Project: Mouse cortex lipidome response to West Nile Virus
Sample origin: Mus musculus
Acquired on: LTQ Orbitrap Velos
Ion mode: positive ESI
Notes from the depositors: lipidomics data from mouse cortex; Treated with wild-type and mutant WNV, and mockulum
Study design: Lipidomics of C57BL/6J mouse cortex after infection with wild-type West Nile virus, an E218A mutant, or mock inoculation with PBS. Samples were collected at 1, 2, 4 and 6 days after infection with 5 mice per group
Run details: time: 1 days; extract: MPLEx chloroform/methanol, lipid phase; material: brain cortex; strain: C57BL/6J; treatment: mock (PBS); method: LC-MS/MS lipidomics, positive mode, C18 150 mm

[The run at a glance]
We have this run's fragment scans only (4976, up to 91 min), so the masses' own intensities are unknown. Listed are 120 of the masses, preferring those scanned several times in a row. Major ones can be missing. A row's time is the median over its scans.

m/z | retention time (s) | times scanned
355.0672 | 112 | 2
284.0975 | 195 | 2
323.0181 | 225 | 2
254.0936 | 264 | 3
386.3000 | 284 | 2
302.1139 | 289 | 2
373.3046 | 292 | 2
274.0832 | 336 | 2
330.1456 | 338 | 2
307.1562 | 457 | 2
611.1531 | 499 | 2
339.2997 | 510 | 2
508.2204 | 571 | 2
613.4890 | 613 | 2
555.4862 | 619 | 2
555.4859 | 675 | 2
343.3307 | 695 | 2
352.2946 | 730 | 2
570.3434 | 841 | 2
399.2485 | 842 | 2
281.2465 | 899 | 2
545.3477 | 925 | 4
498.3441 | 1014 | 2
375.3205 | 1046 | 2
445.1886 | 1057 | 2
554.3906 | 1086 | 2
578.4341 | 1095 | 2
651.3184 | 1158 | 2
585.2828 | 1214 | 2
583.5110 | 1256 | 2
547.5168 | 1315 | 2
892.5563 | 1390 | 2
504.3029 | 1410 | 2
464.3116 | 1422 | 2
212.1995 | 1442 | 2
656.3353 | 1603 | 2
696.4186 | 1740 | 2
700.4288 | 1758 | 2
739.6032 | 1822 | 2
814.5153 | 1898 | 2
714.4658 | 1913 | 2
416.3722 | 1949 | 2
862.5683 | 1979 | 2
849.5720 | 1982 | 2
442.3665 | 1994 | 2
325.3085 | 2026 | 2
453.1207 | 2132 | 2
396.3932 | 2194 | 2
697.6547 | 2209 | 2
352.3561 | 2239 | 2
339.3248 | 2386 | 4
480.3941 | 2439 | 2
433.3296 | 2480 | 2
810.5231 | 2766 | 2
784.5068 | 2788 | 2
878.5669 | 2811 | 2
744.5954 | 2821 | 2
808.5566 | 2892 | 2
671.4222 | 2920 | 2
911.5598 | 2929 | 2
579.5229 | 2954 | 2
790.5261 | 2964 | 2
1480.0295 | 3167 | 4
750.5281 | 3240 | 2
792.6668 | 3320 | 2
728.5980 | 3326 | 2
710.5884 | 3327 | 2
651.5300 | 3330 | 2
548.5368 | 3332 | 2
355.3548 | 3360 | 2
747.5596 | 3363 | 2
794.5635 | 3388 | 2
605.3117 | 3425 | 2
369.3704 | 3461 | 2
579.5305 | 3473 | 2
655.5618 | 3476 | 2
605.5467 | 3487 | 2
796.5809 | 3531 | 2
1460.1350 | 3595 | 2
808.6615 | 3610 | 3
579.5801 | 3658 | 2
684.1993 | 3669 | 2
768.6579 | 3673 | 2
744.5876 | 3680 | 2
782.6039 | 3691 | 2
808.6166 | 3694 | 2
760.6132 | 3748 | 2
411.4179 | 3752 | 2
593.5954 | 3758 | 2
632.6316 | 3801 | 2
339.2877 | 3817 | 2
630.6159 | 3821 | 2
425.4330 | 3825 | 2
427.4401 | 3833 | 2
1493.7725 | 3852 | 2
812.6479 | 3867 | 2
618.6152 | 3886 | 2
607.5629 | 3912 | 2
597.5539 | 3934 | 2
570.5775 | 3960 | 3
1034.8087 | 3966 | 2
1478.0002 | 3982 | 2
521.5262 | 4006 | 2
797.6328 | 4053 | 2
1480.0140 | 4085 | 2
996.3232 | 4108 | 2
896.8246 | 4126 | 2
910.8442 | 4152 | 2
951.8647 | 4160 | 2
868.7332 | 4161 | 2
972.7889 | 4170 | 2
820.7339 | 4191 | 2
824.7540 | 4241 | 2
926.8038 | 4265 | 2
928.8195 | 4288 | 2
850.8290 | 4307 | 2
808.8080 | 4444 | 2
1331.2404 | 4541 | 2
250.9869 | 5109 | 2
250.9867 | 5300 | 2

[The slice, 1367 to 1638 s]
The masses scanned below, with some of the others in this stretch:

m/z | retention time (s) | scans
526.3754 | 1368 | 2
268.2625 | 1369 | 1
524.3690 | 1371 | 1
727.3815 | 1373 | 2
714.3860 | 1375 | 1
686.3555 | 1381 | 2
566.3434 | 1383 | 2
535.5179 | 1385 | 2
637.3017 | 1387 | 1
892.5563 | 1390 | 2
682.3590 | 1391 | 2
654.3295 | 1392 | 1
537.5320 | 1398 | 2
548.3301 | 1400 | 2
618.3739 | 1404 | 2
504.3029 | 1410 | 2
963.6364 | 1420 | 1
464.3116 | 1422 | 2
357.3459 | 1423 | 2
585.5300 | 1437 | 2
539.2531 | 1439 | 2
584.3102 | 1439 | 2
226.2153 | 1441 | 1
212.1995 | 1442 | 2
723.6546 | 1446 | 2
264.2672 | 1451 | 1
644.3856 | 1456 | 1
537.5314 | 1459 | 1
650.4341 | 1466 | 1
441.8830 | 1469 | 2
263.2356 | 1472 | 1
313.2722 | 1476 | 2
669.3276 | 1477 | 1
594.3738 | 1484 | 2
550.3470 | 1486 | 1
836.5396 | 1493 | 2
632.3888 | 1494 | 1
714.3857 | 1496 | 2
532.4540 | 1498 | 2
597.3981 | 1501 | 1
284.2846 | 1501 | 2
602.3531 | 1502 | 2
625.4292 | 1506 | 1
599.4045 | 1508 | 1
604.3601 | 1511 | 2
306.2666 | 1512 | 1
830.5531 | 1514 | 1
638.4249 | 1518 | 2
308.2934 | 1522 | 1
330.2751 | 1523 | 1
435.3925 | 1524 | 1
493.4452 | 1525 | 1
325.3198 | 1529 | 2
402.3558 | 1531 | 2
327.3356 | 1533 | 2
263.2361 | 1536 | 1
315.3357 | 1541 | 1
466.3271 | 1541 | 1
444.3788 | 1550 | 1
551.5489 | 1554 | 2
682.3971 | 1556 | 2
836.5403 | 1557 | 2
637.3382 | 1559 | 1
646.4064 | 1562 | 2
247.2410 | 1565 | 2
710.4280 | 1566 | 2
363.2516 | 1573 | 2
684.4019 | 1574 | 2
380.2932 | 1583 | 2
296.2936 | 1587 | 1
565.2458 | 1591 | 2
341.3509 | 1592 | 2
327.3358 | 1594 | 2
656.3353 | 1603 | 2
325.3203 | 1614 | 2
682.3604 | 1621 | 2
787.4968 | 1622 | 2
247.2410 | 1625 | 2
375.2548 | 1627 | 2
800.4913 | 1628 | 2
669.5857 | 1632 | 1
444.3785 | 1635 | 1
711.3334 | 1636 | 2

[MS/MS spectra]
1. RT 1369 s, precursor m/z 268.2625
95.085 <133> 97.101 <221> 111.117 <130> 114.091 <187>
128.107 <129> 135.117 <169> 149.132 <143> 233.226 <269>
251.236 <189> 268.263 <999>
Likely the lipid FA 17:1 amide (C17H33NO, [M+H]+). Estimated probability 0.81.
Peak formulas, by exact mass: 268.263 C17H34NO+ (precursor); 251.236 C17H31O+ (loss of NH3); 233.226 C17H29+ (loss of H2O + NH3); 135.117 C10H15+; 128.107 C7H14NO+; 114.091 C6H12NO+; 111.117 C8H15+; 97.101 C7H13+; 95.085 C7H11+

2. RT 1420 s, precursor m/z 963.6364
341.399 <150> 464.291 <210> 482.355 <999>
Composition C46H97N2O14P2+; not identified further. Estimated probability 1.00.

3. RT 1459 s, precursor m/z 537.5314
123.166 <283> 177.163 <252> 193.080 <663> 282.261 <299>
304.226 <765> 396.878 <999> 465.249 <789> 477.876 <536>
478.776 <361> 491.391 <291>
Reads as siloxane background ion. This scan alone may not settle the call. Estimated probability 0.85.

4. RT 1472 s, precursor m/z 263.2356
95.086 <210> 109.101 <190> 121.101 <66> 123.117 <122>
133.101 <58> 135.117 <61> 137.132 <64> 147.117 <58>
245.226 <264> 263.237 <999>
Composition C18H31O+; not identified further. Estimated probability 1.00. Likely class: Fatty Acyls.
Peak formulas, by exact mass: 263.237 C18H31O+ (precursor); 245.226 C18H29+ (loss of H2O); 147.117 C11H15+; 137.132 C10H17+; 135.117 C10H15+; 133.101 C10H13+; 123.117 C9H15+; 121.101 C9H13+; 109.101 C8H13+; 95.086 C7H11+

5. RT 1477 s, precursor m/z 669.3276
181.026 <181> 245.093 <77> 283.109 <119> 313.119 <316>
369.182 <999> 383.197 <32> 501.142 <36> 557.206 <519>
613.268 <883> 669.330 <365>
Neutral losses: C4H8 to 613.268. Formula candidates: C41H46N2NaO5+, score 0.20.

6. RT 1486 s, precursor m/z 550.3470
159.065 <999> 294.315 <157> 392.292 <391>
[M+H]+ of C27H52NO8P; a weak lead is CCCCCCCCCCCCC=COCC(COP(=O)(O)OCCNC(=O)CCCCC)OC(C)=O or something close to it. Estimated probability 0.51. Likely class: Glycerophospholipids.
Peak formulas, by exact mass: 392.292 C20H43NO4P+; 294.315 C20H40N+; 159.065 C7H11O4+

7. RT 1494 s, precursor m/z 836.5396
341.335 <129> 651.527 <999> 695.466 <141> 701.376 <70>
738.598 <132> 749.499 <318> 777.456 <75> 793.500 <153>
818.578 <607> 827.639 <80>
Tentative composition C46H79NO10P+. Estimated probability 0.74. Likely class: Glycerophospholipids.
Peak formulas, by exact mass: 793.500 C44H74O10P+ (loss of C2H5N); 695.466 C39H68O8P+

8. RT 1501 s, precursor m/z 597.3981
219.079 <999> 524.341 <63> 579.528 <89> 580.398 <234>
Likely Cn1c(=O)n(Cc2cc(C(C)(C)C)c(O)c(C(C)(C)C)c2)c(=O)n(Cc2cc(C(C)(C)C)c(O)c(C(C)(C)C)c2)c1=O (C34H49N3O5, [M+NH4]+). Estimated probability 0.73. Likely class: Benzene and substituted derivatives. Another ion of the same compound would help confirm this.
Peak formulas, by exact mass: 580.398 C34H52N4O4+•; 219.079 C14H9N3+•

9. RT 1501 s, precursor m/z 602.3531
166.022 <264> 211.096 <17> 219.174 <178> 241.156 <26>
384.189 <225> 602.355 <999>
Appears at about the same time as scan 8, and together they fit one molecule, C34H49N3O5, as [M+NH4]+ there and [M+Na]+ here. Likely Cn1c(=O)n(Cc2cc(C(C)(C)C)c(O)c(C(C)(C)C)c2)c(=O)n(Cc2cc(C(C)(C)C)c(O)c(C(C)(C)C)c2)c1=O (C34H49N3O5, [M+Na]+). Estimated probability 0.77. Likely class: Benzene and substituted derivatives.
Candidates for C34H49N3O5 [M+Na]+, with the chance of each: Cn1c(=O)n(Cc2cc(C(C)(C)C)c(O)c(C(C)(C)C)c2)c(=O)n(Cc2cc(C(C)(C)C)c(O)c(C(C)(C)C)c2)c1=O: 77%; none of these: 23%
Peak formulas, by exact mass: 602.355 C34H49N3NaO5+ (precursor); 384.189 C19H27N3NaO4+; 241.156 C15H22NaO+; 219.174 C15H23O+ (piece *Cc1cc(C(C)(C)C)c(O)c(C(C)(C)C)c1); 211.096 C11H15O4+; 166.022 C4H5N3NaO3+

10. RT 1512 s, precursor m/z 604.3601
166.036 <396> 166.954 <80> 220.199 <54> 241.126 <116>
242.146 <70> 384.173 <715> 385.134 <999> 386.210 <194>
Tentative composition C34H49N3NaO5+. What was isolated is the M+2 isotope of that ion.

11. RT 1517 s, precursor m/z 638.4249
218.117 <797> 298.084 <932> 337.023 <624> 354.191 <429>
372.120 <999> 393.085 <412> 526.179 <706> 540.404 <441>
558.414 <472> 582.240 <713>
Unknown.

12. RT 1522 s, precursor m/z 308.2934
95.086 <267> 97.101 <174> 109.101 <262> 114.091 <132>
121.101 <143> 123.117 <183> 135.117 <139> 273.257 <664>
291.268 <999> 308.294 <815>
Likely the lipid FA 20:2 amide (C20H37NO, [M+H]+). Estimated probability 0.88.
Peak formulas, by exact mass: 308.294 C20H38NO+ (precursor); 291.268 C20H35O+ (loss of NH3); 273.257 C20H33+ (loss of H2O + NH3); 135.117 C10H15+; 123.117 C9H15+; 121.101 C9H13+; 114.091 C6H12NO+; 109.101 C8H13+; 97.101 C7H13+; 95.086 C7H11+

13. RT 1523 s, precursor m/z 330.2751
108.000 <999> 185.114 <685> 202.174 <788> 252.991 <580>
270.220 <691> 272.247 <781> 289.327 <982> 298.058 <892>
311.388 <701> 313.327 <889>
Elutes with scan 12, and the two masses fit one molecule, C20H37NO, as [M+H]+ there and [M+Na]+ here. That would make the ion C20H37NNaO+.

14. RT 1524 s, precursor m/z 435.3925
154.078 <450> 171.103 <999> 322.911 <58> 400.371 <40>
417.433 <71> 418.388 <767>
Tentative composition C27H51N2O2+. This scan alone may not settle the call. Estimated probability 0.74.
Peak formulas, by exact mass: 171.103 C12H13N+•; 154.078 C12H10+•

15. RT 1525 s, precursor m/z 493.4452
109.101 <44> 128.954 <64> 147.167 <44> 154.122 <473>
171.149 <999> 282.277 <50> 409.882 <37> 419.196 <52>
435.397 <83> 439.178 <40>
Small ions: 154.122 C9H16NO+. Formula candidates: C29H57N4O2+, score 0.12.

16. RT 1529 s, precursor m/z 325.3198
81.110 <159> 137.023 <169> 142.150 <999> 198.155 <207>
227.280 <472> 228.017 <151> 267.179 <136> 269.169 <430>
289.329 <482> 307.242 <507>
Composition C20H41N2O+; not identified further. This scan alone may not settle the call. Much of the strong signal is not assigned to this ion.

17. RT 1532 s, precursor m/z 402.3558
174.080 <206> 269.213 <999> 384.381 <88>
Composition C23H48NO4+; not identified further. This scan alone may not settle the call. Much of the strong signal is not assigned to this ion.

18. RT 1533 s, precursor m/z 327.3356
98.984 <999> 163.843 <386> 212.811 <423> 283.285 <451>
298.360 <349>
Composition C20H43N2O+; not identified further. This scan alone may not settle the call.

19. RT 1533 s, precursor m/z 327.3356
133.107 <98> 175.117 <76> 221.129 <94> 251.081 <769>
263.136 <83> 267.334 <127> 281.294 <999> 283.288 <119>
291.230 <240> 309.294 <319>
Composition C20H43N2O+; not identified further. This scan alone may not settle the call.

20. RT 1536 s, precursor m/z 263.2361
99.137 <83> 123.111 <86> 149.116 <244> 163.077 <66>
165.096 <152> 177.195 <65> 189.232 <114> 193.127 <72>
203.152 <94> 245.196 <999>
Composition C18H31O+; not identified further. This scan alone may not settle the call. Much of the strong signal is not assigned to this ion.

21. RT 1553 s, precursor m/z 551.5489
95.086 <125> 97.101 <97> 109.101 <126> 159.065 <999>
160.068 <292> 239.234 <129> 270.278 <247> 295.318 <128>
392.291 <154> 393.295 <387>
Tentative composition C35H71N2O2+. This scan alone may not settle the call.

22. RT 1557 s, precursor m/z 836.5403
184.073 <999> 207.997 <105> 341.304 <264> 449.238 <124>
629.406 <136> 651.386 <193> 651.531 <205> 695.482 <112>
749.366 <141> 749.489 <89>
Likely the lipid PS 40:6 (C46H78NO10P, [M+H]+). Estimated probability 0.88.
Peak formulas, by exact mass: 651.386 C35H58NO8P+•; 341.304 C21H41O3+; 184.073 C5H15NO4P+

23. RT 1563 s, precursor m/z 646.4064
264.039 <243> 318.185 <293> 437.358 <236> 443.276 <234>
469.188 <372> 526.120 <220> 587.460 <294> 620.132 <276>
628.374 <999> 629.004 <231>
Tentative composition C33H61NO9P+. This scan alone may not settle the call.

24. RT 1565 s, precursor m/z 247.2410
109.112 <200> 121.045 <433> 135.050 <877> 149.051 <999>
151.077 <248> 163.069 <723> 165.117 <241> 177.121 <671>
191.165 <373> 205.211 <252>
Composition C18H31+; not identified further. This scan alone may not settle the call. Much of the strong signal is not assigned to this ion.

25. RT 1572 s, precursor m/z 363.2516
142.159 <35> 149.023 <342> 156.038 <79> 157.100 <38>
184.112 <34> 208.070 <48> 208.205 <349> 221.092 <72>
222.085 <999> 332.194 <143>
Composition C22H35O4+; not identified further. This scan alone may not settle the call.

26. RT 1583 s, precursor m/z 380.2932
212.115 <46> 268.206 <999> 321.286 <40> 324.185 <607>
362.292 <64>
C26H38NO+; most likely C26H37NO as [M+H]+. No structure assigned. This scan alone may not settle the call. Estimated probability 0.85.
Candidates for C26H37NO [M+H]+, with the chance of each: 2-phenyl-N-(2,4,6-tritert-butylphenyl)acetamide, CC(C)(C)c1cc(C(C)(C)C)c(NC(=O)Cc2ccccc2)c(C(C)(C)C)c1: 20%; Cc1ccc(C(=O)Nc2c(C(C)(C)C)cc(C(C)(C)C)cc2C(C)(C)C)cc1 (in silico): 4%; none of these: 76%
Peak formulas, by exact mass: 268.206 C19H26N+

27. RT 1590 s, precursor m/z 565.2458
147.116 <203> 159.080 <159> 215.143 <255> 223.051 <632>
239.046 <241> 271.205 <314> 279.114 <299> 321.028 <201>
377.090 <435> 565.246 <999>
Tentative composition C29H43O7P2+. Estimated probability 0.58.
Peak formulas, by exact mass: 565.246 C29H43O7P2+ (precursor); 377.090 C15H23O7P2+; 321.028 C11H15O7P2+; 279.114 C15H20O3P+; 271.205 C19H27O+; 239.046 C11H12O4P+; 223.051 C11H12O3P+; 215.143 C15H19O+; 159.080 C11H11O+; 147.116 C11H15+

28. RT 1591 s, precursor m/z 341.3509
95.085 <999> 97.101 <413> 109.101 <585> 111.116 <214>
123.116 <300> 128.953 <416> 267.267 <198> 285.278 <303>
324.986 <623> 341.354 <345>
Tentative composition C21H45N2O+. Estimated probability 0.66.
Candidates for C21H44N2O [M+H]+, with the chance of each: N-[3-(dimethylamino)propyl]hexadecanamide, CCCCCCCCCCCCCCCC(=O)NCCCN(C)C: 15%; none of these: 85%
Peak formulas, by exact mass: 341.354 C21H45N2O+ (precursor); 267.267 C18H35O+ (loss of C3H10N2); 123.116 C9H15+; 111.116 C8H15+; 109.101 C8H13+; 97.101 C7H13+; 95.085 C7H11+

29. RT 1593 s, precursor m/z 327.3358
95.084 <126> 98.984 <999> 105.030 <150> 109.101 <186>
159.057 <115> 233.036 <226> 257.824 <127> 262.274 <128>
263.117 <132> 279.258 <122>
Small ions: 109.101 C8H13+.

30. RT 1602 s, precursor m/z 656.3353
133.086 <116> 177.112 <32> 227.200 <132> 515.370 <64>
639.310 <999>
Neutral losses: NH3 to 639.310. Formula candidates: C31H50N3O12+, score 0.60; C27H56NNaO13P+, score 0.23; C34H51NNaO10+, score 0.13. Assuming C31H50N3O12+: assigned ions: 639.310 C31H47N2O12+, 227.200 C14H27O2+, 133.086 C6H13O3+.

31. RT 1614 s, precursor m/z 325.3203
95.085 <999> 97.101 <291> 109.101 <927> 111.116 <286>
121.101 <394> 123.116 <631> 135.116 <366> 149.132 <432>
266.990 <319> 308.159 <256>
Small ions: 123.116 C9H15+, 121.101 C9H13+, 111.116 C8H15+, 109.101 C8H13+, 97.101 C7H13+, 95.085 C7H11+. Formula candidates: C20H41N2O+, score 0.33.

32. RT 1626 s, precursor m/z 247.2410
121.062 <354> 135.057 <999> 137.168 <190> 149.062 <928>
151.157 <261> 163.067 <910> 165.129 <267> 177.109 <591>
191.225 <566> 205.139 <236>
Composition C18H31+; not identified further. This scan alone may not settle the call. Much of the strong signal is not assigned to this ion.

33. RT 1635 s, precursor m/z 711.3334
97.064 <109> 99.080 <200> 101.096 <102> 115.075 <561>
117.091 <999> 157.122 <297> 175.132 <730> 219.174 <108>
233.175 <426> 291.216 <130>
Small ions: 117.091 C6H13O2+, 115.075 C6H11O2+, 99.080 C6H11O+.

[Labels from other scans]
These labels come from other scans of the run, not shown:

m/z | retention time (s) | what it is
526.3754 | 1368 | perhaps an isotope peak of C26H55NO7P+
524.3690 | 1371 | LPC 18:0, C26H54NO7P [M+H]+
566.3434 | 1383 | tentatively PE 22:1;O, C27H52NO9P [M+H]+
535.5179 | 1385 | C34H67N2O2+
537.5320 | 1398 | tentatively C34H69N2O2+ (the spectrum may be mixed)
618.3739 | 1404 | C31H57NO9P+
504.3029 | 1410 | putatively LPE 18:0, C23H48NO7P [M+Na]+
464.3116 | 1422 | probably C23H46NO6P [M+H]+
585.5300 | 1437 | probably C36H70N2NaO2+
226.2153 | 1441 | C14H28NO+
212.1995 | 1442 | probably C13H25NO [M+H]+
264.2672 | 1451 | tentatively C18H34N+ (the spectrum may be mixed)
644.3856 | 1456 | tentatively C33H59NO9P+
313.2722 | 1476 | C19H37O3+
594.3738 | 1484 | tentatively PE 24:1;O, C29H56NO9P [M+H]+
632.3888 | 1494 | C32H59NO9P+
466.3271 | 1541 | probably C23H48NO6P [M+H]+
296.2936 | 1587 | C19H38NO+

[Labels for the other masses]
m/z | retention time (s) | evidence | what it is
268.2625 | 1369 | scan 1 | likely FA 17:1 amide, C17H33NO [M+H]+, usually a lab contaminant
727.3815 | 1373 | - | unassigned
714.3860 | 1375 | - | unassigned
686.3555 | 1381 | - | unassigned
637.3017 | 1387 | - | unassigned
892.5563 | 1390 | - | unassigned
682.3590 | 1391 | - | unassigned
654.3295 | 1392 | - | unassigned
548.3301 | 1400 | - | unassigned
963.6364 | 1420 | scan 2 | C46H97N2O14P2+
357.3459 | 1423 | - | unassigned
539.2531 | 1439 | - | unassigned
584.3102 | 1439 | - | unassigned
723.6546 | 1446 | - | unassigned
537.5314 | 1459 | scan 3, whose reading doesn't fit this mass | unassigned
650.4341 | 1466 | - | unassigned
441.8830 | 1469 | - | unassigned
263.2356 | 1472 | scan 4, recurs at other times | C18H31O+ (perhaps background, or a peak's tail)
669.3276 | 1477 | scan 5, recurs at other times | unassigned (perhaps background, or a peak's tail)
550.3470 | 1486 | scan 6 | tentatively CCCCCCCCCCCCC=COCC(COP(=O)(O)OCCNC(=O)CCCCC)OC(C)=O or an isomer, C27H52NO8P [M+H]+
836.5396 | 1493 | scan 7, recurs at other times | tentatively C46H79NO10P+ (perhaps background, or a peak's tail)
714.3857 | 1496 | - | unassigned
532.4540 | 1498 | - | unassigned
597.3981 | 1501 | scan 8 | likely Cn1c(=O)n(Cc2cc(C(C)(C)C)c(O)c(C(C)(C)C)c2)c(=O)n(Cc2cc(C(C)(C)C)c(O)c(C(C)(C)C)c2)c1=O, C34H49N3O5 [M+NH4]+, usually a lab contaminant
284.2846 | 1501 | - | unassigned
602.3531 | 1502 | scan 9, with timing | probably [M+Na]+ of the molecule that gives 597.3981 (C34H49N3O5), usually a lab contaminant
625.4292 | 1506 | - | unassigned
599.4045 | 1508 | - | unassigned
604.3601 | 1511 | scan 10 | perhaps an isotope peak of C34H49N3NaO5+
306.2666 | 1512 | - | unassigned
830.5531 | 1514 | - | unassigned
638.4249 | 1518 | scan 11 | unassigned
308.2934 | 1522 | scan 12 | likely FA 20:2 amide, C20H37NO [M+H]+
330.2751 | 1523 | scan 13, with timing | probably [M+Na]+ of the molecule that gives 308.2934 (likely FA 20:2 amide)
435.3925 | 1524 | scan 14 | tentatively C27H51N2O2+
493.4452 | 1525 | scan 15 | unassigned
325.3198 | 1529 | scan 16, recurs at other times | probably C20H41N2O+ (the spectrum may be mixed) (perhaps background, or a peak's tail)
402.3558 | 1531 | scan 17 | probably C23H48NO4+ (the spectrum may be mixed)
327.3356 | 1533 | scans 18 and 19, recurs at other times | probably C20H43N2O+ (perhaps background, or a peak's tail)
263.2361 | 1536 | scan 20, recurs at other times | probably C18H31O+ (the spectrum may be mixed) (perhaps background, or a peak's tail)
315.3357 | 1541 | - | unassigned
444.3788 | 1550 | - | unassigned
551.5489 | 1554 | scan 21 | tentatively C35H71N2O2+
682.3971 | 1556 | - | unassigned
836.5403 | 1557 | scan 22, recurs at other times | likely PS 40:6, C46H78NO10P [M+H]+ (perhaps background, or a peak's tail)
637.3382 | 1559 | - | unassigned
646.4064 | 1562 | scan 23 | tentatively C33H61NO9P+
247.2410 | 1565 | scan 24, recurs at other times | probably C18H31+ (the spectrum may be mixed) (perhaps background, or a peak's tail)
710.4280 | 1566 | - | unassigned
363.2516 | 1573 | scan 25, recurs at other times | probably C22H35O4+ (perhaps background, or a peak's tail)
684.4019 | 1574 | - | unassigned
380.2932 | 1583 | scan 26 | probably C26H37NO [M+H]+
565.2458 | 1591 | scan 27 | tentatively C29H43O7P2+
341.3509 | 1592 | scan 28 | tentatively C21H45N2O+
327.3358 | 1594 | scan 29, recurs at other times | unassigned (perhaps background, or a peak's tail)
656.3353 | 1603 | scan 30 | unassigned
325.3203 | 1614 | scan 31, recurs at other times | unassigned (perhaps background, or a peak's tail)
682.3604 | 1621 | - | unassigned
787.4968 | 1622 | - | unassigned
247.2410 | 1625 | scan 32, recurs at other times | probably C18H31+ (the spectrum may be mixed) (perhaps background, or a peak's tail)
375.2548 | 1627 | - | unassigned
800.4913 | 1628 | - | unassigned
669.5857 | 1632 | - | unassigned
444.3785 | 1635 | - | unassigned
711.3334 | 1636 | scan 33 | unassigned

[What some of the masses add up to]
- At 1501 s, 2 masses probably come from one molecule, likely Cn1c(=O)n(Cc2cc(C(C)(C)C)c(O)c(C(C)(C)C)c2)c(=O)n(Cc2cc(C(C)(C)C)c(O)c(C(C)(C)C)c2)c1=O (C34H49N3O5), usually a lab contaminant: 597.3981 [M+NH4]+ and 602.3531 [M+Na]+.
- At 1522 s, 2 masses probably come from one molecule, likely FA 20:2 amide (C20H37NO): 308.2934 [M+H]+ and 330.2751 [M+Na]+.